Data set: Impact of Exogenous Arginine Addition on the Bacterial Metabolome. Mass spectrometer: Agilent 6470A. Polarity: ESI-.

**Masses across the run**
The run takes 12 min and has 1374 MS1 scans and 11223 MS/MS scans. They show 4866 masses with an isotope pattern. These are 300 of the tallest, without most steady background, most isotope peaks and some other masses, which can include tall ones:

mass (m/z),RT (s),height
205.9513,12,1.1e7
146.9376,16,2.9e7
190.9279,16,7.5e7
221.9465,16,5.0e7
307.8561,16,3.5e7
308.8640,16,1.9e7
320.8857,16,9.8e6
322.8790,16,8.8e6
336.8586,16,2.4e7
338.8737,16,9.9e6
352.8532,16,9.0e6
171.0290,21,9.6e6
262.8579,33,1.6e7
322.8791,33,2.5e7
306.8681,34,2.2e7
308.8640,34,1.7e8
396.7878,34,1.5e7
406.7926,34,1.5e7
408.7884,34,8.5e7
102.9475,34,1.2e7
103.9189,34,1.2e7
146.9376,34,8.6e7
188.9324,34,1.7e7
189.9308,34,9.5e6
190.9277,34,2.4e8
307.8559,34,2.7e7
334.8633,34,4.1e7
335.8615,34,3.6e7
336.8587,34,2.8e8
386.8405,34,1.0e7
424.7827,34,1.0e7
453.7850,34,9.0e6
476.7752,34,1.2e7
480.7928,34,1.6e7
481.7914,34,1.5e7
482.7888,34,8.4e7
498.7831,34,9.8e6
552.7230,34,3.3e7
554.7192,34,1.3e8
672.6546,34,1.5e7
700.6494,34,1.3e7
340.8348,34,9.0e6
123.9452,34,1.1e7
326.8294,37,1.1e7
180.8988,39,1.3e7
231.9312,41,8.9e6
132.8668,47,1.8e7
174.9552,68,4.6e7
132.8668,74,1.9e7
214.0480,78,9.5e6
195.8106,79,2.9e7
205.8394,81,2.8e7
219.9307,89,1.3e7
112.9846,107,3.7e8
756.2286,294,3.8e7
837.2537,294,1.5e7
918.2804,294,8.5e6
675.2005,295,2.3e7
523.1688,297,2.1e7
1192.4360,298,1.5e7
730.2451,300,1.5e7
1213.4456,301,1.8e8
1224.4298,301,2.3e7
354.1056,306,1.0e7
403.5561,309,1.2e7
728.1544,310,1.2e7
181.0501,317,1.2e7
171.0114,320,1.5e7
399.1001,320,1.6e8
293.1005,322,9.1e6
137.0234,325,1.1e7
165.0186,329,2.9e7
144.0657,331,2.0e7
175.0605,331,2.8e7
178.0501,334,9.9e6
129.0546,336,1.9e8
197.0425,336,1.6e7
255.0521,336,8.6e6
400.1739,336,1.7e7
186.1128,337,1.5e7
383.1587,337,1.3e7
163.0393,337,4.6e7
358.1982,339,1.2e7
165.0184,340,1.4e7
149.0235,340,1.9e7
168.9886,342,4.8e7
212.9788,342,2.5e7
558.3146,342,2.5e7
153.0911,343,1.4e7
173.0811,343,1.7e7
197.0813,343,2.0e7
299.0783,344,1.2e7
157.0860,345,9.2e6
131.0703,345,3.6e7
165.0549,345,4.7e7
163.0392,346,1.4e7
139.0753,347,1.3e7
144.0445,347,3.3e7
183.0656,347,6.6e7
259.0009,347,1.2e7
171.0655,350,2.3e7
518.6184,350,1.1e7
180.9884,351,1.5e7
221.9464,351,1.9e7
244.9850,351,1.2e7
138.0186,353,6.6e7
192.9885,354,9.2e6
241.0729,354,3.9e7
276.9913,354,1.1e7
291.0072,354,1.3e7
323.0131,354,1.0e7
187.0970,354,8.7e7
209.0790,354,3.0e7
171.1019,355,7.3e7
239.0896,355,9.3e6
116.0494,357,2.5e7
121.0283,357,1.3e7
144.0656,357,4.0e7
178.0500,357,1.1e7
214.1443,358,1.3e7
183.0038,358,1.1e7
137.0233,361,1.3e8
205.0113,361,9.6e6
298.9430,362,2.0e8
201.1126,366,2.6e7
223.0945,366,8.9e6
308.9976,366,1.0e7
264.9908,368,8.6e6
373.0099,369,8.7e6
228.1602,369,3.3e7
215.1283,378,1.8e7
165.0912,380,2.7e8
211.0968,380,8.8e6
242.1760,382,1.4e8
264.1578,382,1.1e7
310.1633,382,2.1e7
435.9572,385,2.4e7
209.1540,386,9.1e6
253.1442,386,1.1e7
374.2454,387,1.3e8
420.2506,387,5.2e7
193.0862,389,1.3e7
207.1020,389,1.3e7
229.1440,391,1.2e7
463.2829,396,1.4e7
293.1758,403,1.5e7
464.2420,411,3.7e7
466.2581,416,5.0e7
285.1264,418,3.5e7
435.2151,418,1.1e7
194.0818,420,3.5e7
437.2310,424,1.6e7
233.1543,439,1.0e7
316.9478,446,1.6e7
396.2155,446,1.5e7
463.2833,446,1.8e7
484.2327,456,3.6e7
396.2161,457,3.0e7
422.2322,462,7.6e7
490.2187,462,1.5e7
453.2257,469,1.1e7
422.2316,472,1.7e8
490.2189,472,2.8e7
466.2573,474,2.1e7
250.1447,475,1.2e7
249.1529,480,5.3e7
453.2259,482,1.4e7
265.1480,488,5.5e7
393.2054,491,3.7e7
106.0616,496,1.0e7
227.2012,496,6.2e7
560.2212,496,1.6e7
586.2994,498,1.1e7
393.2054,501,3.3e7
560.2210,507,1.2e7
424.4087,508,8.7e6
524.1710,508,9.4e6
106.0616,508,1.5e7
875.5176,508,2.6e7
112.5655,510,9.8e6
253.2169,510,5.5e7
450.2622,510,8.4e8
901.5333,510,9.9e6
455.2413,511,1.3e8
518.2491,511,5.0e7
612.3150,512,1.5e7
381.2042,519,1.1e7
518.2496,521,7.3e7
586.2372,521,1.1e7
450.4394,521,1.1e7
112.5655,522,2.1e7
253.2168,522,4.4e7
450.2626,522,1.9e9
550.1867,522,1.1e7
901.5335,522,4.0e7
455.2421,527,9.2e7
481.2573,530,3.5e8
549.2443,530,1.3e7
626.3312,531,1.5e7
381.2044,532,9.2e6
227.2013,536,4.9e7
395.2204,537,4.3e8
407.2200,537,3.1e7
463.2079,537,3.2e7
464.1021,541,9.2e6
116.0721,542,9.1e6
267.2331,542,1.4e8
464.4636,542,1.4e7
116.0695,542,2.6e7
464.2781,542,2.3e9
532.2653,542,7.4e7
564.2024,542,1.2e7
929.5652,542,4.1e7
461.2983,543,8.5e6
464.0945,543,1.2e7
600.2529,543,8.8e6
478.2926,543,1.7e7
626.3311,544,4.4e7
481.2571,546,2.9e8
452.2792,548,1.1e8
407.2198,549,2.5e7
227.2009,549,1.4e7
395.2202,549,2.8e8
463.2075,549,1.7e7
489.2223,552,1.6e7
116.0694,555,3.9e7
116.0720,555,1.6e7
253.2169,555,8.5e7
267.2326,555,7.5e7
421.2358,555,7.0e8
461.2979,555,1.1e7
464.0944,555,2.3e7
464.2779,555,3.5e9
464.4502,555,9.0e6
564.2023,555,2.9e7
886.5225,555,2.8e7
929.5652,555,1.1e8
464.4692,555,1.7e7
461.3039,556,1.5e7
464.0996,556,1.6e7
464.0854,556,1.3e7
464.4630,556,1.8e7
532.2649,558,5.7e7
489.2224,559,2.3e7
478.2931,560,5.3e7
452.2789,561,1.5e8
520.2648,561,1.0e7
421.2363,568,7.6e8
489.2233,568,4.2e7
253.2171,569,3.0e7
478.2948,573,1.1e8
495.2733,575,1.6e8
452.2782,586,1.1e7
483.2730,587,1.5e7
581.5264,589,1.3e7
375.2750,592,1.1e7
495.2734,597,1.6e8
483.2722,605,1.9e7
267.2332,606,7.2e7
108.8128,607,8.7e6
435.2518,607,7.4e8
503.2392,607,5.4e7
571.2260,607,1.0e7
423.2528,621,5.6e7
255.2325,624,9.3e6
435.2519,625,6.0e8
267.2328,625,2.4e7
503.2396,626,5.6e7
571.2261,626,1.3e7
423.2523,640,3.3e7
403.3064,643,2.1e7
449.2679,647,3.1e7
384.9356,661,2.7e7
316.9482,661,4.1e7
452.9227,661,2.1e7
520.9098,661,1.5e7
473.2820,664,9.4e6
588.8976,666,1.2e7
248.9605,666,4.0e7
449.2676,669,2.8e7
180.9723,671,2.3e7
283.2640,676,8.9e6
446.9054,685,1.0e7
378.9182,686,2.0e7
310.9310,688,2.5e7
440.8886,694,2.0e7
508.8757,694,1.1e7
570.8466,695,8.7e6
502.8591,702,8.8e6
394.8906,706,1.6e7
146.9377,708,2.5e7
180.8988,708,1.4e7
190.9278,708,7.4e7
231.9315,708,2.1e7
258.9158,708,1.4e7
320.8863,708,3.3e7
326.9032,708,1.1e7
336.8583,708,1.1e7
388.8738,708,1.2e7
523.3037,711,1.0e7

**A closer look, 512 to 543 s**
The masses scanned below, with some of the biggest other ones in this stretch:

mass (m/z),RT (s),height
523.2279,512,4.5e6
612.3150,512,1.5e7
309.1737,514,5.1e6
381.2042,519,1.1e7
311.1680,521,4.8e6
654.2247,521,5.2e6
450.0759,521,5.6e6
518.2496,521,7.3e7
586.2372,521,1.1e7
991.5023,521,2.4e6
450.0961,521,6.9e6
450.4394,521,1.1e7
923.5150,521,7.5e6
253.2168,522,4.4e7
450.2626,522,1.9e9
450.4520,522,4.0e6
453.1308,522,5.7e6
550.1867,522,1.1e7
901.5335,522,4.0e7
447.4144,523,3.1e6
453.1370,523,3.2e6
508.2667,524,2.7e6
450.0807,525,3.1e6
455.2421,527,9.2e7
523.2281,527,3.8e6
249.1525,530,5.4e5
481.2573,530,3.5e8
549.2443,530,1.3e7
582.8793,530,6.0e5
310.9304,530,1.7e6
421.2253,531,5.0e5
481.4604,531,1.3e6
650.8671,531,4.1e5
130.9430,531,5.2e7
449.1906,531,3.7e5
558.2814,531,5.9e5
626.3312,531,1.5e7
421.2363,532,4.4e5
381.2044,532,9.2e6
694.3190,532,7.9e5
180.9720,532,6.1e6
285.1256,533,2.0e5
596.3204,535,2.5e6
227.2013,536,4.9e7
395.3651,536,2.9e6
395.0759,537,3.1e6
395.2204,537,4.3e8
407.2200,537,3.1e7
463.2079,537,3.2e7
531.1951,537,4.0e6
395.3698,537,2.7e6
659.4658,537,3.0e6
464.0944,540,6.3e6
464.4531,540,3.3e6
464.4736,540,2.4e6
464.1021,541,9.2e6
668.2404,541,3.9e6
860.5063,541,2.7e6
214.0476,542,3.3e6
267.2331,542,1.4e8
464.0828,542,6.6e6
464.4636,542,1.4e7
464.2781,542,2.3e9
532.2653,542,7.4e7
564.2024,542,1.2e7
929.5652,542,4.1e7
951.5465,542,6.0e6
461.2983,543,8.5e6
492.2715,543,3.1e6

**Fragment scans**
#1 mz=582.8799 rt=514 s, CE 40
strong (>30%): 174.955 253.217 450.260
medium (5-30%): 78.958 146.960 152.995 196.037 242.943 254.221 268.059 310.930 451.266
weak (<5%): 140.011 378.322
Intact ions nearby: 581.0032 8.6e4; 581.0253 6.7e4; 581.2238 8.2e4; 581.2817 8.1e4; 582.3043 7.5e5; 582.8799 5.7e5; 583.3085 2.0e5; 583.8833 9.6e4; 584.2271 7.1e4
Reads as inorganic or metal-containing ion. A better scan would help confirm this. The spectrum may be mixed.

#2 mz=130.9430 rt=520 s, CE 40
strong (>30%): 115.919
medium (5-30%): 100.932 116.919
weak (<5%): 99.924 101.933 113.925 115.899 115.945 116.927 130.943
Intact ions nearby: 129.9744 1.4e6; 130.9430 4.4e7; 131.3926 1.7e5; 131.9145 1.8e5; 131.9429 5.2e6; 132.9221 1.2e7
Reads as inorganic or metal-containing ion.

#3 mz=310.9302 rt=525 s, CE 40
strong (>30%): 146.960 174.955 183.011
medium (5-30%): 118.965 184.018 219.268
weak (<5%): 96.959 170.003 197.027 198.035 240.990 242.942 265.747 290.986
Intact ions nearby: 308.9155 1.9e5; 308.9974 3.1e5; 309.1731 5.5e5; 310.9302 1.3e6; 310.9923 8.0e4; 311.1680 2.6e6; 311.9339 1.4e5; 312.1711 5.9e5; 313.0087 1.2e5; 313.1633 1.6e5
Reads as inorganic or metal-containing ion. The spectrum may be mixed.

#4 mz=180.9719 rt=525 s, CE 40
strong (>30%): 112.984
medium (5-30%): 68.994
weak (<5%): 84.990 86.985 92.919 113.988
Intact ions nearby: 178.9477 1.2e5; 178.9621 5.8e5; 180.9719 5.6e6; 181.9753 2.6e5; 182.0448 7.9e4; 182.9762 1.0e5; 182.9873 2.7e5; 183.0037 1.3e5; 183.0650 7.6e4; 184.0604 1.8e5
Reads as inorganic or metal-containing ion.

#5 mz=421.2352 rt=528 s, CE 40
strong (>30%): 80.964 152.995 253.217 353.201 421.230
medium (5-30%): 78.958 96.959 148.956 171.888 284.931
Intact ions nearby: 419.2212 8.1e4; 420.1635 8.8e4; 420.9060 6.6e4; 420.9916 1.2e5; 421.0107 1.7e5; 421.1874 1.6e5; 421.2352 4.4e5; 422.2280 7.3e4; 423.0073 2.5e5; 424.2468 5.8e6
Tentative composition C20H38O7P-. The spectrum may be mixed.

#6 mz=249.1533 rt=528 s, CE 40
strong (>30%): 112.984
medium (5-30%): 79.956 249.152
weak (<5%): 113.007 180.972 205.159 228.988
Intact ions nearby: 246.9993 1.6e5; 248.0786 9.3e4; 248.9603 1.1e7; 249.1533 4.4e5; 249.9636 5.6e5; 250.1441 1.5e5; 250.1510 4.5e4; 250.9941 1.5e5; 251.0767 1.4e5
Ion formula C12H25O3S-; adduct and structure open. Some main peaks are unassigned, so the spectrum may be mixed. The spectrum may be mixed.

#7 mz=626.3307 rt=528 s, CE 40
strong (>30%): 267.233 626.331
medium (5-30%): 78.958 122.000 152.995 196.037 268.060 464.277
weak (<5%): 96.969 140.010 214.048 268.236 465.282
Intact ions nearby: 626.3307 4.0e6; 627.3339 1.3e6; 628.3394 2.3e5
Ion C28H53NO12P-, likely [M-H]- of C28H54NO12P; structure open.
Assigned peaks: 626.331: C28H53NO12P- (precursor); 464.277: C22H43NO7P-; 267.233: C17H31O2-; 152.995: C3H6O5P-; 122.000: C2H5NO3P-; 78.958: O3P-

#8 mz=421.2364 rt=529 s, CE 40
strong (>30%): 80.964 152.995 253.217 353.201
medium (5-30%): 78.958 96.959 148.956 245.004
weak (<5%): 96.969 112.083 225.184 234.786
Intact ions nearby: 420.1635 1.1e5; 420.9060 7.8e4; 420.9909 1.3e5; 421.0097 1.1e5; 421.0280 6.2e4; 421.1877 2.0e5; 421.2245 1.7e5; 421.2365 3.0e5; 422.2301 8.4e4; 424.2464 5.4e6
Tentative composition C20H38O7P-. The spectrum may be mixed.

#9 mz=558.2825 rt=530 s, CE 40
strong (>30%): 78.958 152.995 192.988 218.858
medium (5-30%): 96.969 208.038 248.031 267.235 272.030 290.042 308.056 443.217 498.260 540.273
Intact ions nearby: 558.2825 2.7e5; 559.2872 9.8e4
Likely the lipid LPS 19:1 (C25H48NO9P, [M+Na-2H]-). This ion alone may not settle the call.
Assigned peaks: 540.273: C25H44NNaO8P-; 96.969: H2O4P-; 78.958: O3P-

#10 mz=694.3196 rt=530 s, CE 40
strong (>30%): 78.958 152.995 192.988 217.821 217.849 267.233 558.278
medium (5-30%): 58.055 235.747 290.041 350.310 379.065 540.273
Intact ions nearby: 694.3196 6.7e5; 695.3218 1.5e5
Elutes with scan 7, and the two masses fit one molecule, C28H54NO12P, as [M-H]- there and [M-H+HCOONa]- here. That would make the ion C29H54NNaO14P-.
Assigned peaks: 267.233: C17H31O2-; 78.958: O3P-

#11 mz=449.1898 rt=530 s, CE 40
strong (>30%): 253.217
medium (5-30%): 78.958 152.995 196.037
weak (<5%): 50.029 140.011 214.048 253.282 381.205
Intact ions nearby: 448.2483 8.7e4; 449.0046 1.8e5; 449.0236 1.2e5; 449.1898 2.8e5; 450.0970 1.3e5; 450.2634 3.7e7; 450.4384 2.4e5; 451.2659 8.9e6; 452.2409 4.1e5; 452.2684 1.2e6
Tentative formulas, best first: C20H34O9P-, score 0.25; C20H35O7P2-, score 0.14. The spectrum may be mixed.

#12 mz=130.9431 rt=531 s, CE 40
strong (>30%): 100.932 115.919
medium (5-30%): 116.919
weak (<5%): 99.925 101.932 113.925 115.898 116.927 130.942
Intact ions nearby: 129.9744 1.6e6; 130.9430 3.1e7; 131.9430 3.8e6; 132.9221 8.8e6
Reads as inorganic or metal-containing ion.

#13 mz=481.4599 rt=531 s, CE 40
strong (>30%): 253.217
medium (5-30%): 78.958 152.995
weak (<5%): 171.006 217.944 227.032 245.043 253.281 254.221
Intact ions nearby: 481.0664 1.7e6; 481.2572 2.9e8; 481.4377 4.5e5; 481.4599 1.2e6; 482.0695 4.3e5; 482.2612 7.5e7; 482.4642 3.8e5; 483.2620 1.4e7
Tentative formulas, best first: C31H61O3-, score 0.74. Top candidate: [M-H]- of C31H62O3. The spectrum may be mixed.

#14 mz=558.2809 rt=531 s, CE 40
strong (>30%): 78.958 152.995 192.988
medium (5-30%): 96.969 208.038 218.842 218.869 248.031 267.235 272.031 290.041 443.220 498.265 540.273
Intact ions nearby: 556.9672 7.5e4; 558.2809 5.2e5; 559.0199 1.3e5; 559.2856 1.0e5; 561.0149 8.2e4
Likely the lipid LPS 19:1 (C25H48NO9P, [M+Na-2H]-). This ion alone may not settle the call.
Assigned peaks: 540.273: C25H44NNaO8P-; 96.969: H2O4P-; 78.958: O3P-

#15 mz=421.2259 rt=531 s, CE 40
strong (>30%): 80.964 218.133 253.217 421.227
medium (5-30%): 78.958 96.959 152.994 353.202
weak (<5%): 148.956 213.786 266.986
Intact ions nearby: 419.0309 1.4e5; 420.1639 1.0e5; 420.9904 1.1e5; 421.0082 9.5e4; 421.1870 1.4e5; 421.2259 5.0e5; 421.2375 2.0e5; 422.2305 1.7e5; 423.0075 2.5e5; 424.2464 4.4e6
Tentative composition C20H37O7S-. The spectrum may be mixed.
Assigned peaks: 421.227: C20H37O7S- (precursor); 353.202: C16H33O6S-; 253.217: C16H29O2-; 148.956: C3HO5S-; 96.959: HO4S-; 80.964: HO3S-
Possible structures for C20H38O7S [M-H]- (probability): 0.45 Docusate, CCCCC(CC)COC(=O)CC(C(=O)OCC(CC)CCCC)S(=O)(=O)O; 0.55 none of these

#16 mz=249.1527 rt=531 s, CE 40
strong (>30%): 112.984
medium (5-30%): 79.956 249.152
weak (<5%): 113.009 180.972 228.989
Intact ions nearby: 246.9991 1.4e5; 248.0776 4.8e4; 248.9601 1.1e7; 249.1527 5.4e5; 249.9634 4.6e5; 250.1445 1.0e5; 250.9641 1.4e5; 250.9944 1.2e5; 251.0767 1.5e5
Ion formula C12H25O3S-; adduct and structure open. Some main peaks are unassigned, so the spectrum may be mixed. The spectrum may be mixed.

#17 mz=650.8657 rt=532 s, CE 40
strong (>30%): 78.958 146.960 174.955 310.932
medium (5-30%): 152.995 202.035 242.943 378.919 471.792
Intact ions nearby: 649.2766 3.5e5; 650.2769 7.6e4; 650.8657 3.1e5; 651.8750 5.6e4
Reads as inorganic or metal-containing ion.

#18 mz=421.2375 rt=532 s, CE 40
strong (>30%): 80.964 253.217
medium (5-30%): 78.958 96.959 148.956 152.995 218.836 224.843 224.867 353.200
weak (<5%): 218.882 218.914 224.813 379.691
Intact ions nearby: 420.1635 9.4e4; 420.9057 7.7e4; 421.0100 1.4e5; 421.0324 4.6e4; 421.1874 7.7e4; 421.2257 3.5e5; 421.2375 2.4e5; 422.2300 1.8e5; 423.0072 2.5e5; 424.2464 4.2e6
Ion formula C20H38O7P-; adduct and structure open. A better scan would help confirm this. The spectrum may be mixed.

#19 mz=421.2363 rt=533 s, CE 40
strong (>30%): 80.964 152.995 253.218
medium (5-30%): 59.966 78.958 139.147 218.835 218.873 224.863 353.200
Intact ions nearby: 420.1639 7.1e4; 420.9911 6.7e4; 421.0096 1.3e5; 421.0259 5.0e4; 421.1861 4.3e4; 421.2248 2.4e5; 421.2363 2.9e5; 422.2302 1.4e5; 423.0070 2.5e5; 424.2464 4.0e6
Tentative composition C20H38O7P-. The spectrum may be mixed.

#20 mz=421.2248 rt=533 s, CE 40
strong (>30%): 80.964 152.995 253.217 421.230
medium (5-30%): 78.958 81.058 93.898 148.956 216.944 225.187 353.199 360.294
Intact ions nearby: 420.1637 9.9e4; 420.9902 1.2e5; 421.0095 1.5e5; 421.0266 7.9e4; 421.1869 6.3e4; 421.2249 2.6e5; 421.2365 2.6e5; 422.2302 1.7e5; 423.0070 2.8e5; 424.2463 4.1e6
No annotation. The spectrum may be mixed.

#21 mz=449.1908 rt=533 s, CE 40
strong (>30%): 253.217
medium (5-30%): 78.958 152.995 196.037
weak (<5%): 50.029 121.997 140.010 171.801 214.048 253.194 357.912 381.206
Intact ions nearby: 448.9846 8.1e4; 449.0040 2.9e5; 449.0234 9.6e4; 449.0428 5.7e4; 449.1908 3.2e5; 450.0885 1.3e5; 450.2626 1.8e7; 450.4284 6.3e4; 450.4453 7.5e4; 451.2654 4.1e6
Tentative composition C18H35NaO9P-. This ion alone may not settle the call. The spectrum may be mixed.
Assigned peaks: 253.217: C16H29O2-; 78.958: O3P-

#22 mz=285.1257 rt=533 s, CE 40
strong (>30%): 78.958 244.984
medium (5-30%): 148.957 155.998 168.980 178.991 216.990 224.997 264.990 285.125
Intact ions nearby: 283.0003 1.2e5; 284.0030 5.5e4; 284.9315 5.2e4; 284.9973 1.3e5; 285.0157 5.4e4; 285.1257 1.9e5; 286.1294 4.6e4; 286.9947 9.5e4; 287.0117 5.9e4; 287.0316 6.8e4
Tentative composition C14H22O4P-. The spectrum may be mixed.

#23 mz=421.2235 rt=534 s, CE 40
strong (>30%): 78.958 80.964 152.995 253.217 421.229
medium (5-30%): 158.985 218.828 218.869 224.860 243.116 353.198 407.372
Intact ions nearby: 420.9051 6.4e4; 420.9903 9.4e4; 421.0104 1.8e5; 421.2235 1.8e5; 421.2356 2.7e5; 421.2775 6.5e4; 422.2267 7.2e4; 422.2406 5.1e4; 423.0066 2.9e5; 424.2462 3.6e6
Ion C20H37O7S-, likely [M-H]- of C20H38O7S; structure open. A better scan would help confirm this. The spectrum may be mixed.
Assigned peaks: 253.217: C16H29O2-; 80.964: HO3S-

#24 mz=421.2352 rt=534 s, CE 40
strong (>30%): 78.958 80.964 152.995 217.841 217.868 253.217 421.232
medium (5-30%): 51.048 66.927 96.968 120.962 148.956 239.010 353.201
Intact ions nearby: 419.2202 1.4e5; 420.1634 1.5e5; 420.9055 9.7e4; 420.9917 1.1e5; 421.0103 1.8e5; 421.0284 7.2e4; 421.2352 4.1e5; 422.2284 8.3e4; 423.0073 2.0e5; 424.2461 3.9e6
Ion formula C20H38O7P-; adduct and structure open. A better scan would help confirm this. The spectrum may be mixed.

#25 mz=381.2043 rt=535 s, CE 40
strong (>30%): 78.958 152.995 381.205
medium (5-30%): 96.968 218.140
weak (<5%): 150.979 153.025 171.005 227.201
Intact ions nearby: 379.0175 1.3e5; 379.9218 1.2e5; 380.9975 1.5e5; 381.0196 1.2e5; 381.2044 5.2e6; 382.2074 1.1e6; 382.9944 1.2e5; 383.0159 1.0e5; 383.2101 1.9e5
[M-H]- of LPA 14:0, C17H35O7P.
Assigned peaks: 381.205: C17H34O7P- (precursor); 152.995: C3H6O5P-; 96.968: H2O4P-; 78.958: O3P-

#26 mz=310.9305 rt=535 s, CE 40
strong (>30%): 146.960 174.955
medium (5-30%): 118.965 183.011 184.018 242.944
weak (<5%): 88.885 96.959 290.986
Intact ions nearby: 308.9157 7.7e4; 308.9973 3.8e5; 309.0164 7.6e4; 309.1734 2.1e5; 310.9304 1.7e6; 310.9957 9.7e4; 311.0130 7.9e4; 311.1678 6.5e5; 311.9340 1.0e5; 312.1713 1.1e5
Reads as inorganic or metal-containing ion.

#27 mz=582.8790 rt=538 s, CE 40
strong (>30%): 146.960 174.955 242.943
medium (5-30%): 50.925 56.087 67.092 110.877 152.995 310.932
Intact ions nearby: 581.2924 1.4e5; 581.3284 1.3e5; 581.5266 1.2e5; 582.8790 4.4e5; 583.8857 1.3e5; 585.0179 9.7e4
Reads as inorganic or metal-containing ion.

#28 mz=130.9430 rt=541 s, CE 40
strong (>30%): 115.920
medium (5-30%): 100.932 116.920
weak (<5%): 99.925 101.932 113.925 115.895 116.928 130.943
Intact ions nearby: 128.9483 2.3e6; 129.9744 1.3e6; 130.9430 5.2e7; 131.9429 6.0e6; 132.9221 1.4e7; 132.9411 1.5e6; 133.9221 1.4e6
Reads as inorganic or metal-containing ion.

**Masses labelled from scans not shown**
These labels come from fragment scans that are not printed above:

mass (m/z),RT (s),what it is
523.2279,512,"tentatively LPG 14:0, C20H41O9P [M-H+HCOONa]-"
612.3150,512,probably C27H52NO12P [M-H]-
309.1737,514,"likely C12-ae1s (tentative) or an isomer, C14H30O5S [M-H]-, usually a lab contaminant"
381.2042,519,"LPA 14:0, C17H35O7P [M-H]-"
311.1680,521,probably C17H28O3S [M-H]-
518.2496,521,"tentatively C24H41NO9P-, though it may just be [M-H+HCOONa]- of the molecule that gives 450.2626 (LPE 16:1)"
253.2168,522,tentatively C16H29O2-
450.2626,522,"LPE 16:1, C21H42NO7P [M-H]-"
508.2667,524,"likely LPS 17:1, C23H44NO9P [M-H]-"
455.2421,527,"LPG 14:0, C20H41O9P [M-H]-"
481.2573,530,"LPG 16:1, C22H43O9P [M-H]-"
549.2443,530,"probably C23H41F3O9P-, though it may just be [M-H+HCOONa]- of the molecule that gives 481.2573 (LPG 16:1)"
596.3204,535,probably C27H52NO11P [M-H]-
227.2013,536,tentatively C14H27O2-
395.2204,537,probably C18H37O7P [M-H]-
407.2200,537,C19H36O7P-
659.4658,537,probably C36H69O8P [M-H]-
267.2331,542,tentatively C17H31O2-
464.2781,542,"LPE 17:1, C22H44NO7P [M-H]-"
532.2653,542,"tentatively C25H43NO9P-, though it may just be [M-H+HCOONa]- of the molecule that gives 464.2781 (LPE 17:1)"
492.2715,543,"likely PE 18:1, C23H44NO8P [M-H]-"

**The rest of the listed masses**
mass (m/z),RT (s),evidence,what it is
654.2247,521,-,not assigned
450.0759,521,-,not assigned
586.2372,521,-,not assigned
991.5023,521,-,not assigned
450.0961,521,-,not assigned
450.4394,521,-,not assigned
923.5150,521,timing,probably [2M+Na-2H]- of the molecule that gives 450.2626 (LPE 16:1)
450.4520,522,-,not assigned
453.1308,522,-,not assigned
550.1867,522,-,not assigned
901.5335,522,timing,probably [2M-H]- of the molecule that gives 450.2626 (LPE 16:1)
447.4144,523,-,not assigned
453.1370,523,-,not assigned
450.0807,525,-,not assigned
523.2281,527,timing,probably [M-H+HCOONa]- of the molecule that gives 455.2421 (LPG 14:0)
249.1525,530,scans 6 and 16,probably C12H25O3S- (the spectrum may be mixed)
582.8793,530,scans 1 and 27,probably an inorganic or metal-containing ion
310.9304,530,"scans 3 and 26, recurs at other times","probably an inorganic or metal-containing ion (perhaps background, or a peak's tail)"
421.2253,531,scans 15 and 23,probably C20H38O7S [M-H]- (the spectrum may be mixed)
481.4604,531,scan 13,not assigned
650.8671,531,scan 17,probably an inorganic or metal-containing ion
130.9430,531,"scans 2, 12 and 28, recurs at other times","probably an inorganic or metal-containing ion (perhaps background, or a peak's tail)"
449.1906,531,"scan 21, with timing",probably [M-H+HCOONa]- of the molecule that gives 381.2044 (LPA 14:0)
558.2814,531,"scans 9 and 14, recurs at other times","likely LPS 19:1, C25H48NO9P [M+Na-2H]- (perhaps background, or a peak's tail)"
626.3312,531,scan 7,probably C28H54NO12P [M-H]-
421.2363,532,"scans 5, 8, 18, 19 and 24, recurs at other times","tentatively C20H38O7P- (the spectrum may be mixed) (perhaps background, or a peak's tail)"
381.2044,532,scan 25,"LPA 14:0, C17H35O7P [M-H]-"
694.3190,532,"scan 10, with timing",probably [M-H+HCOONa]- of the molecule that gives 626.3312 (C28H54NO12P)
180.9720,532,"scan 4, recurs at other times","probably an inorganic or metal-containing ion (perhaps background, or a peak's tail)"
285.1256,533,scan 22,tentatively C14H22O4P- (the spectrum may be mixed)
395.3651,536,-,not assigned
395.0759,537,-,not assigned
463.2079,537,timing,probably [M-H+HCOONa]- of the molecule that gives 395.2204 (C18H37O7P)
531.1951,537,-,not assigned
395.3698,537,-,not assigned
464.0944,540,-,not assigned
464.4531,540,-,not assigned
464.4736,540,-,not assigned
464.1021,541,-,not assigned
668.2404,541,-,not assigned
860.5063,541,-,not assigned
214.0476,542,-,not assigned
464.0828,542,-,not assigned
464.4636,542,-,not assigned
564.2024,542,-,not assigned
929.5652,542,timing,probably [2M-H]- of the molecule that gives 464.2781 (LPE 17:1)
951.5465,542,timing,probably [2M+Na-2H]- of the molecule that gives 464.2781 (LPE 17:1)
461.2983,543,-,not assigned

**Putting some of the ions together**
- At 522 s, 3 masses probably come from one molecule, LPE 16:1 (C21H42NO7P): 450.2626 [M-H]-, 901.5335 [2M-H]- and 923.5150 [2M+Na-2H]-.
- At 527 s, 2 masses probably come from one molecule, LPG 14:0 (C20H41O9P): 455.2421 [M-H]- and 523.2281 [M-H+HCOONa]-.
- At 531 s, 2 masses probably come from one molecule, C28H54NO12P: 626.3312 [M-H]- and 694.3190 [M-H+HCOONa]-.
- At 532 s, 2 masses probably come from one molecule, LPA 14:0 (C17H35O7P): 381.2044 [M-H]- and 449.1906 [M-H+HCOONa]-.
- At 537 s, 2 masses probably come from one molecule, C18H37O7P: 395.2204 [M-H]- and 463.2079 [M-H+HCOONa]-.
- At 542 s, 3 masses probably come from one molecule, LPE 17:1 (C22H44NO7P): 464.2781 [M-H]-, 929.5652 [2M-H]- and 951.5465 [2M+Na-2H]-.